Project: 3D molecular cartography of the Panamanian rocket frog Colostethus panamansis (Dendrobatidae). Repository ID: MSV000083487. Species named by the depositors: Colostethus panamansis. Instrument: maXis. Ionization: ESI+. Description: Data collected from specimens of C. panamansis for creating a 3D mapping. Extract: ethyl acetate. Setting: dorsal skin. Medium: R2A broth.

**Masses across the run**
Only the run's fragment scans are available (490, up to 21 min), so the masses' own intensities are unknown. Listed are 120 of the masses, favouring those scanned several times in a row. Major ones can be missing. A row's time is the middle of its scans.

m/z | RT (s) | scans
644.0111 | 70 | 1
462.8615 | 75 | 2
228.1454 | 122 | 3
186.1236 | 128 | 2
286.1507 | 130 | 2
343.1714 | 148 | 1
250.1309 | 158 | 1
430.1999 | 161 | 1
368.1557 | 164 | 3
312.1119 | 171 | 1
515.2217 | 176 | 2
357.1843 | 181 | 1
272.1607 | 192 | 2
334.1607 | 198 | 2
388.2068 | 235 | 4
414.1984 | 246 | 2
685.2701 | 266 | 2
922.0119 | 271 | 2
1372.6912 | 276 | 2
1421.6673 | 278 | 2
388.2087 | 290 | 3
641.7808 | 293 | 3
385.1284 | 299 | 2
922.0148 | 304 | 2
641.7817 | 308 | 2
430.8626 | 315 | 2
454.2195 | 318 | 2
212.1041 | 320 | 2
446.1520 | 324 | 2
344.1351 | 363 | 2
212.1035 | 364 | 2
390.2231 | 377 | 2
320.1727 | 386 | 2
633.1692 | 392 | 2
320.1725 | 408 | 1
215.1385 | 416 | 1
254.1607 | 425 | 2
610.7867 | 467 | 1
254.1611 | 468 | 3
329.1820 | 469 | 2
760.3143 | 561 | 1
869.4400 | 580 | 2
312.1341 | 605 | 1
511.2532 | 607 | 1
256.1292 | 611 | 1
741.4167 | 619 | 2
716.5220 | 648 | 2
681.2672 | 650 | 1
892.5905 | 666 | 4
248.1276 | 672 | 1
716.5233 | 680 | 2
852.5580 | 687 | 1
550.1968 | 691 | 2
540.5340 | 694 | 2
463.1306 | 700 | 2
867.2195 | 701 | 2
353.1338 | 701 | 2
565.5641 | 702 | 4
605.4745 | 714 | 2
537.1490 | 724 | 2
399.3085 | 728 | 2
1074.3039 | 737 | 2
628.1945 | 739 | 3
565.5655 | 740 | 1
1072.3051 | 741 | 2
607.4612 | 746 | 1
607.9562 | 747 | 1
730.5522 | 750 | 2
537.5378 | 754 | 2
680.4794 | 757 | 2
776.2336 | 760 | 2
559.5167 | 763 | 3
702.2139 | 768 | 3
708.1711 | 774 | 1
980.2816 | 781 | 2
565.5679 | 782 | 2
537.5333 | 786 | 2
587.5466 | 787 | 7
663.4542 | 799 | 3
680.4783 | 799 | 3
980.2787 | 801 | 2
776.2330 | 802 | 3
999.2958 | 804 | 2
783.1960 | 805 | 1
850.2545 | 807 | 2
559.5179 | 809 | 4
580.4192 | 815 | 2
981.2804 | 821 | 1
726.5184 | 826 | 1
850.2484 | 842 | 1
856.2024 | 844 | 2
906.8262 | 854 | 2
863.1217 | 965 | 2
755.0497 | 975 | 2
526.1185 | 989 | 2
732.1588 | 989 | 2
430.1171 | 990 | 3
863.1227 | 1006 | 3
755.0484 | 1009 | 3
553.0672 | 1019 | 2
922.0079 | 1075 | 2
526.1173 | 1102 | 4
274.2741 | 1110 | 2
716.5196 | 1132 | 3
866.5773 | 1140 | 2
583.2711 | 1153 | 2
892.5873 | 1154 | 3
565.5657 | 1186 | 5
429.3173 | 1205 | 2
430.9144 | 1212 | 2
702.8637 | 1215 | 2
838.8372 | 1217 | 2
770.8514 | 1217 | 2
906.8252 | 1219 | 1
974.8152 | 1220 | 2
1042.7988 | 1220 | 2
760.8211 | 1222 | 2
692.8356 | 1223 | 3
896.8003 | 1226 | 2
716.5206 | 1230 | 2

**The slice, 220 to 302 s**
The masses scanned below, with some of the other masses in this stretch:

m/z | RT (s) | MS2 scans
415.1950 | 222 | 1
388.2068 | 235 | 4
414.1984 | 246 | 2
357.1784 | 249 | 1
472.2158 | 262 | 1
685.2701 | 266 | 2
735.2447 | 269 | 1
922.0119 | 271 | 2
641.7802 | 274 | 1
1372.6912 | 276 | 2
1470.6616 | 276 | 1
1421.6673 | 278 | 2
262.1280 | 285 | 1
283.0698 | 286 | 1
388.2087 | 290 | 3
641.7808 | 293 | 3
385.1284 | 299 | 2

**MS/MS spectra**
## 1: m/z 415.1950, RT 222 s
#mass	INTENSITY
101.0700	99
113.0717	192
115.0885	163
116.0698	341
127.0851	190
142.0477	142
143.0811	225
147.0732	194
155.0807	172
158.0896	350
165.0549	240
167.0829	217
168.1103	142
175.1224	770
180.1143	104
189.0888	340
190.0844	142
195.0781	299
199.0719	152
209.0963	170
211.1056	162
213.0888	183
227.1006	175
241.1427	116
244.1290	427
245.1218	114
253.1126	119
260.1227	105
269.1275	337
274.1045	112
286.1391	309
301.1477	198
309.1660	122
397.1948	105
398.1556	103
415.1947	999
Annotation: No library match. Formula: undetermined. Small ions: 116.0698 C5H10NO2+, 113.0717 C5H9N2O+, 101.0700 C4H9N2O+.

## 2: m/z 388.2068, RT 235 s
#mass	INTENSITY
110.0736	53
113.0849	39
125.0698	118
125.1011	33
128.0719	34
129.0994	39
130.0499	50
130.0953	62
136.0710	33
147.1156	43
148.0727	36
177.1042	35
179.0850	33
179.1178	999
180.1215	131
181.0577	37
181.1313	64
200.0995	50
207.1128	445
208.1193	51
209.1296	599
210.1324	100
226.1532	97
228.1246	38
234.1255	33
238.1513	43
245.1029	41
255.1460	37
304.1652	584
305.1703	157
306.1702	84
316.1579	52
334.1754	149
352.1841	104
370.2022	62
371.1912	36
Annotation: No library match. Candidate ion formulas, none certain: C17H30N3O7+, score 0.16. Losses from the precursor: 2 H2O to 352.1841, 3 H2O to 334.1754.

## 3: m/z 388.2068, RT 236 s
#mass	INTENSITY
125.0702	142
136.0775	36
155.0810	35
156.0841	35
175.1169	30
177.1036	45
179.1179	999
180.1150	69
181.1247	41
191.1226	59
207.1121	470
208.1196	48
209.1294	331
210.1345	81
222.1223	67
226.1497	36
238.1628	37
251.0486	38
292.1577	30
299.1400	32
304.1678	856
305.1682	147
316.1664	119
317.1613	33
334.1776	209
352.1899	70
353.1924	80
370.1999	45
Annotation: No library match. Candidate ion formulas, none certain: C17H30N3O7+, score 0.44. Losses from the precursor: 3 H2O to 334.1776.

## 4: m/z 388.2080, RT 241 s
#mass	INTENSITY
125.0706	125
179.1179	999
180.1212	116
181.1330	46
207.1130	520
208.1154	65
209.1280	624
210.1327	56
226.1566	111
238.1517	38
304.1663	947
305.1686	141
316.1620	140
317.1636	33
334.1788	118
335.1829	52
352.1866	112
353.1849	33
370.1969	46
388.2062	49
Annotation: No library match. Candidate ion formulas, none certain: C17H30N3O7+, score 0.49. Losses from the precursor: 2 H2O to 352.1866, 3 H2O to 334.1788, C6H10O5 to 226.1566.

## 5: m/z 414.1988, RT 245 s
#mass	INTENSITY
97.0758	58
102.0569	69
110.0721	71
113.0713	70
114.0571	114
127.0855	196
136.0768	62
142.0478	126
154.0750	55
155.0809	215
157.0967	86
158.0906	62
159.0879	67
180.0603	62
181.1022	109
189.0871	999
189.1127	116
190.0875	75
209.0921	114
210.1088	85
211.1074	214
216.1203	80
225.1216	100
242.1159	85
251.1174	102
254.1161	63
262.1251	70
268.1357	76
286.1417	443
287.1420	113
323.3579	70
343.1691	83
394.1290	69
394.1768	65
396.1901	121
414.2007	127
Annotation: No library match. Formula: undetermined. Losses from the precursor: H2O to 396.1901.

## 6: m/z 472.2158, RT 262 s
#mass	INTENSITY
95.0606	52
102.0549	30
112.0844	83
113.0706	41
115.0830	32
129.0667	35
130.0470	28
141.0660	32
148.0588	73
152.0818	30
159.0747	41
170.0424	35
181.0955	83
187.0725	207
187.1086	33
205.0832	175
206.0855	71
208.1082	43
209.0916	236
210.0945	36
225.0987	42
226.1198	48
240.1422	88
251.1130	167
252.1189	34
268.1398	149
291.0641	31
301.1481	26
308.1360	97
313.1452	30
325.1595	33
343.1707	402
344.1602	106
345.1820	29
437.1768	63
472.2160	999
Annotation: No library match. Formula: undetermined. Losses from the precursor: H2O + NH3 to 437.1768, C5H7NO3 to 343.1707. Small ions: 102.0549 C4H8NO2+.

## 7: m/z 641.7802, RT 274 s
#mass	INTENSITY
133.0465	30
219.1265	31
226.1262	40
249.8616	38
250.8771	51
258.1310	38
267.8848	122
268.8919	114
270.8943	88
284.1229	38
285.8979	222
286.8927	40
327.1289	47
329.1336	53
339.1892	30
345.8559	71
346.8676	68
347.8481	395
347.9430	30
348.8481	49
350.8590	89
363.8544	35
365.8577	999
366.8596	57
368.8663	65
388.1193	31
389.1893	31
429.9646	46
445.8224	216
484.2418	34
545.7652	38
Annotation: Reads as inorganic or metal-containing ion.

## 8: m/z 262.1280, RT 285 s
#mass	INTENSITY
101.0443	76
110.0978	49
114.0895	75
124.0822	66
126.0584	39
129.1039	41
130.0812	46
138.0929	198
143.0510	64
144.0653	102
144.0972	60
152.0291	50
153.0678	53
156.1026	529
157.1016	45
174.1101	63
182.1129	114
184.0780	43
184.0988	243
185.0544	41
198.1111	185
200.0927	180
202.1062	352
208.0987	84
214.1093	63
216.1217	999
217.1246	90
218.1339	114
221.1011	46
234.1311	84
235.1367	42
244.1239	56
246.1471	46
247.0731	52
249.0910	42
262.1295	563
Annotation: C11H20NO6+; most likely C11H19NO6 as [M+H]+. No structure assigned. Class: Carboxylic acids and derivatives.
Assigned peaks: m/z 110.0978 C7H12N+ | m/z 114.0895 C6H12NO+ | m/z 138.0929 C8H12NO+ | m/z 143.0510 C10H7O+ | m/z 144.0653 C6H10NO3+ | m/z 156.1026 C8H14NO2+ | m/z 184.0988 C9H14NO3+ (loss of C2H6O3) | m/z 198.1111 C10H16NO3+ (loss of CH2O2 + H2O) | m/z 200.0927 C9H14NO4+ (loss of C2H6O2) | m/z 202.1062 C9H16NO4+ (loss of C2H4O2) | m/z 208.0987 C11H14NO3+ (loss of 3 H2O) | m/z 214.1093 C10H16NO4+ (loss of CH4O2) | m/z 216.1217 C10H18NO4+ (loss of CH2O2) | m/z 221.1011 C9H17O6+ (loss of C2H3N) | m/z 234.1311 C10H20NO5+ (loss of CO) | m/z 262.1295 C11H20NO6+ (precursor)

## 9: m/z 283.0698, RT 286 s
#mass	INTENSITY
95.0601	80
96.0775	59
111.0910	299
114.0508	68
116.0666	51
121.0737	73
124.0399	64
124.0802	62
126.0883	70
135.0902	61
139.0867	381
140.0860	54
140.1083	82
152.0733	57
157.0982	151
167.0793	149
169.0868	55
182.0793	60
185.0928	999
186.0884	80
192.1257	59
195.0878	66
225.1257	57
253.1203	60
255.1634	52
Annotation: [M+H]+ of C8H15N2O7P; a weak lead is NC(COP(=O)(O)O)C(=O)N1CCCC1C(=O)O or something close to it. A better scan would help confirm this.
Assigned peaks: m/z 95.0601 C5H7N2+ | m/z 111.0910 C6H11N2+ | m/z 124.0399 C6H6NO2+ | m/z 135.0902 C8H11N2+ | m/z 140.1083 C8H14NO+ | m/z 157.0982 C7H13N2O2+ | m/z 185.0928 C8H13N2O3+ (loss of H3PO4)

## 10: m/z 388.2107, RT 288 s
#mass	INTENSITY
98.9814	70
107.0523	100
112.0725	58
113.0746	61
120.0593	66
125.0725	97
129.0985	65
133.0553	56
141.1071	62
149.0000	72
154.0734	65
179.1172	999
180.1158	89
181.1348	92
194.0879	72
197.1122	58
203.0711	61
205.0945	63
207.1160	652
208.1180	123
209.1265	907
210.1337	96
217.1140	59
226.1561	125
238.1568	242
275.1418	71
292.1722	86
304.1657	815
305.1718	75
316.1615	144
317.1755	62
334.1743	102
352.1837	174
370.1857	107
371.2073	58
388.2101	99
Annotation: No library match. Formula: undetermined. Losses from the precursor: C6H10O5 to 226.1561. Small ions: 125.0725 C6H9N2O+.

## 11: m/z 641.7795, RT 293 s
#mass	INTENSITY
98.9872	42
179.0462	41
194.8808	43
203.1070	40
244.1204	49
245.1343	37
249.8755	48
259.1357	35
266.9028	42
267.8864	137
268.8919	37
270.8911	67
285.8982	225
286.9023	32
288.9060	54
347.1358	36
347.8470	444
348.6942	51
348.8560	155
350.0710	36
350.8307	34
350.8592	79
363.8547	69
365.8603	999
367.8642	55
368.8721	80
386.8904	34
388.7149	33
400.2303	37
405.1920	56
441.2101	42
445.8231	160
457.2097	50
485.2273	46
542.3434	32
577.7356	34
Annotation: Reads as inorganic or metal-containing ion.

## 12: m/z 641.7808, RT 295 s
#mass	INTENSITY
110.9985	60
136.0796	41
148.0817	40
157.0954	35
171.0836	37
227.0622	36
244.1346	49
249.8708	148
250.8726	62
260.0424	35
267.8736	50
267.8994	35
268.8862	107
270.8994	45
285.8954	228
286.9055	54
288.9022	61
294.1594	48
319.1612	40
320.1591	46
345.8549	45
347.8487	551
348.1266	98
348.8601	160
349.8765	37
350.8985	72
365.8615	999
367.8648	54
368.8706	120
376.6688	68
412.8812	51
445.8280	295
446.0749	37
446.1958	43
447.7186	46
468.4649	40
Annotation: Reads as inorganic or metal-containing ion.

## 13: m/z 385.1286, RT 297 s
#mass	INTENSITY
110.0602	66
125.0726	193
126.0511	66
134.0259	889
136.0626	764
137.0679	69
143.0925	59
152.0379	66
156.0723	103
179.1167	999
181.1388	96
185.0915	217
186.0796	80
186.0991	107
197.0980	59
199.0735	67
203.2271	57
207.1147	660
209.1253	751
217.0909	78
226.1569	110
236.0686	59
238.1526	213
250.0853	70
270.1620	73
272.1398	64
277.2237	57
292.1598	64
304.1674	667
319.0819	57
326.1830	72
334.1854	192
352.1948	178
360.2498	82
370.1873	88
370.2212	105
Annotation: [M+H]+ of C14H20N6O5S; best candidate, uncertain: S-adenosylhomocysteine, Nc1ncnc2c1ncn2C1OC(CSCCC(N)C(=O)O)C(O)C1O.
Chance of each structure for C14H20N6O5S [M+H]+: 70% S-adenosylhomocysteine, Nc1ncnc2c1ncn2C1OC(CSCCC(N)C(=O)O)C(O)C1O | 30% other
Assigned peaks: m/z 110.0602 C6H8NO+ | m/z 125.0726 C6H9N2O+ | m/z 134.0259 C4H8NO2S+ | m/z 136.0626 C5H6N5+ | m/z 143.0925 C5H11N4O+ | m/z 152.0379 C4H10NO3S+ | m/z 179.1167 C10H15N2O+ | m/z 185.0915 C8H13N2O3+ | m/z 186.0991 C6H12N5O2+ | m/z 209.1253 C6H17N4O4+ | m/z 226.1569 C11H20N3O2+ | m/z 238.1526 C12H20N3O2+ | m/z 250.0853 C8H16N3O4S+ | m/z 319.0819 C9H15N6O5S+ (loss of C5H6)

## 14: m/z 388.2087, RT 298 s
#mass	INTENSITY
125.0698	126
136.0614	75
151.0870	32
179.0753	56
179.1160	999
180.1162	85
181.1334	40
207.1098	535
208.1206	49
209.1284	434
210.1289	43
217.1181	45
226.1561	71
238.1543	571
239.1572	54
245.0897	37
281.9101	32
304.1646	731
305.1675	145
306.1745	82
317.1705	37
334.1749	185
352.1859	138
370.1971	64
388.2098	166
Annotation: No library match. Candidate ion formulas, none certain: C17H30N3O7+, score 0.47. Losses from the precursor: 2 H2O to 352.1859, 3 H2O to 334.1749.

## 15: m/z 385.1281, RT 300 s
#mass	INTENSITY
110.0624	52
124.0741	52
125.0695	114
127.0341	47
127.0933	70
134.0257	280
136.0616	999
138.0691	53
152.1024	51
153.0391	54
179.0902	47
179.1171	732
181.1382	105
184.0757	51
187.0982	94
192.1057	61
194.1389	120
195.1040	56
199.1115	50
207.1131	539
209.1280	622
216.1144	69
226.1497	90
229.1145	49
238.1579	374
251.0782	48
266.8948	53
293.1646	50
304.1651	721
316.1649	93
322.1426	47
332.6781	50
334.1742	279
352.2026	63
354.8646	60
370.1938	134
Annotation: [M+H]+ of C14H20N6O5S, probably S-adenosylhomocysteine, Nc1ncnc2c1ncn2C1OC(CSCCC(N)C(=O)O)C(O)C1O.
Chance of each structure for C14H20N6O5S [M+H]+: 70% S-adenosylhomocysteine, Nc1ncnc2c1ncn2C1OC(CSCCC(N)C(=O)O)C(O)C1O | 30% other
Assigned peaks: m/z 138.0691 C3H12N3OS+ | m/z 152.1024 C4H14N3O3+ | m/z 153.0391 C5H5N4O2+ | m/z 179.1171 C10H15N2O+ | m/z 192.1057 C8H18NO2S+ | m/z 207.1131 C11H15N2O2+ | m/z 209.1280 C11H17N2O2+ | m/z 229.1145 C9H17N4OS+

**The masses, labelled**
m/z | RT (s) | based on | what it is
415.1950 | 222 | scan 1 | unknown
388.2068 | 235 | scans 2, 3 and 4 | unknown
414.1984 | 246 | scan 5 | unknown
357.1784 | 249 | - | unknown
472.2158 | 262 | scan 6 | unknown
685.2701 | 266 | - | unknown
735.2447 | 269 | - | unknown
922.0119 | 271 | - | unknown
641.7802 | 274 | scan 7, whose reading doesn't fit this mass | unknown
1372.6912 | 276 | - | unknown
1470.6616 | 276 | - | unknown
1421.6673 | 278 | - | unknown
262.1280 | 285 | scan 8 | probably C11H19NO6 [M+H]+
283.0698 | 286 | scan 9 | tentatively NC(COP(=O)(O)O)C(=O)N1CCCC1C(=O)O or an isomer, C8H15N2O7P [M+H]+
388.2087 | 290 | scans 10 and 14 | unknown
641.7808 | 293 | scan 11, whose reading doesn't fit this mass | unknown
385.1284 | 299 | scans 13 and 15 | likely S-adenosylhomocysteine, C14H20N6O5S [M+H]+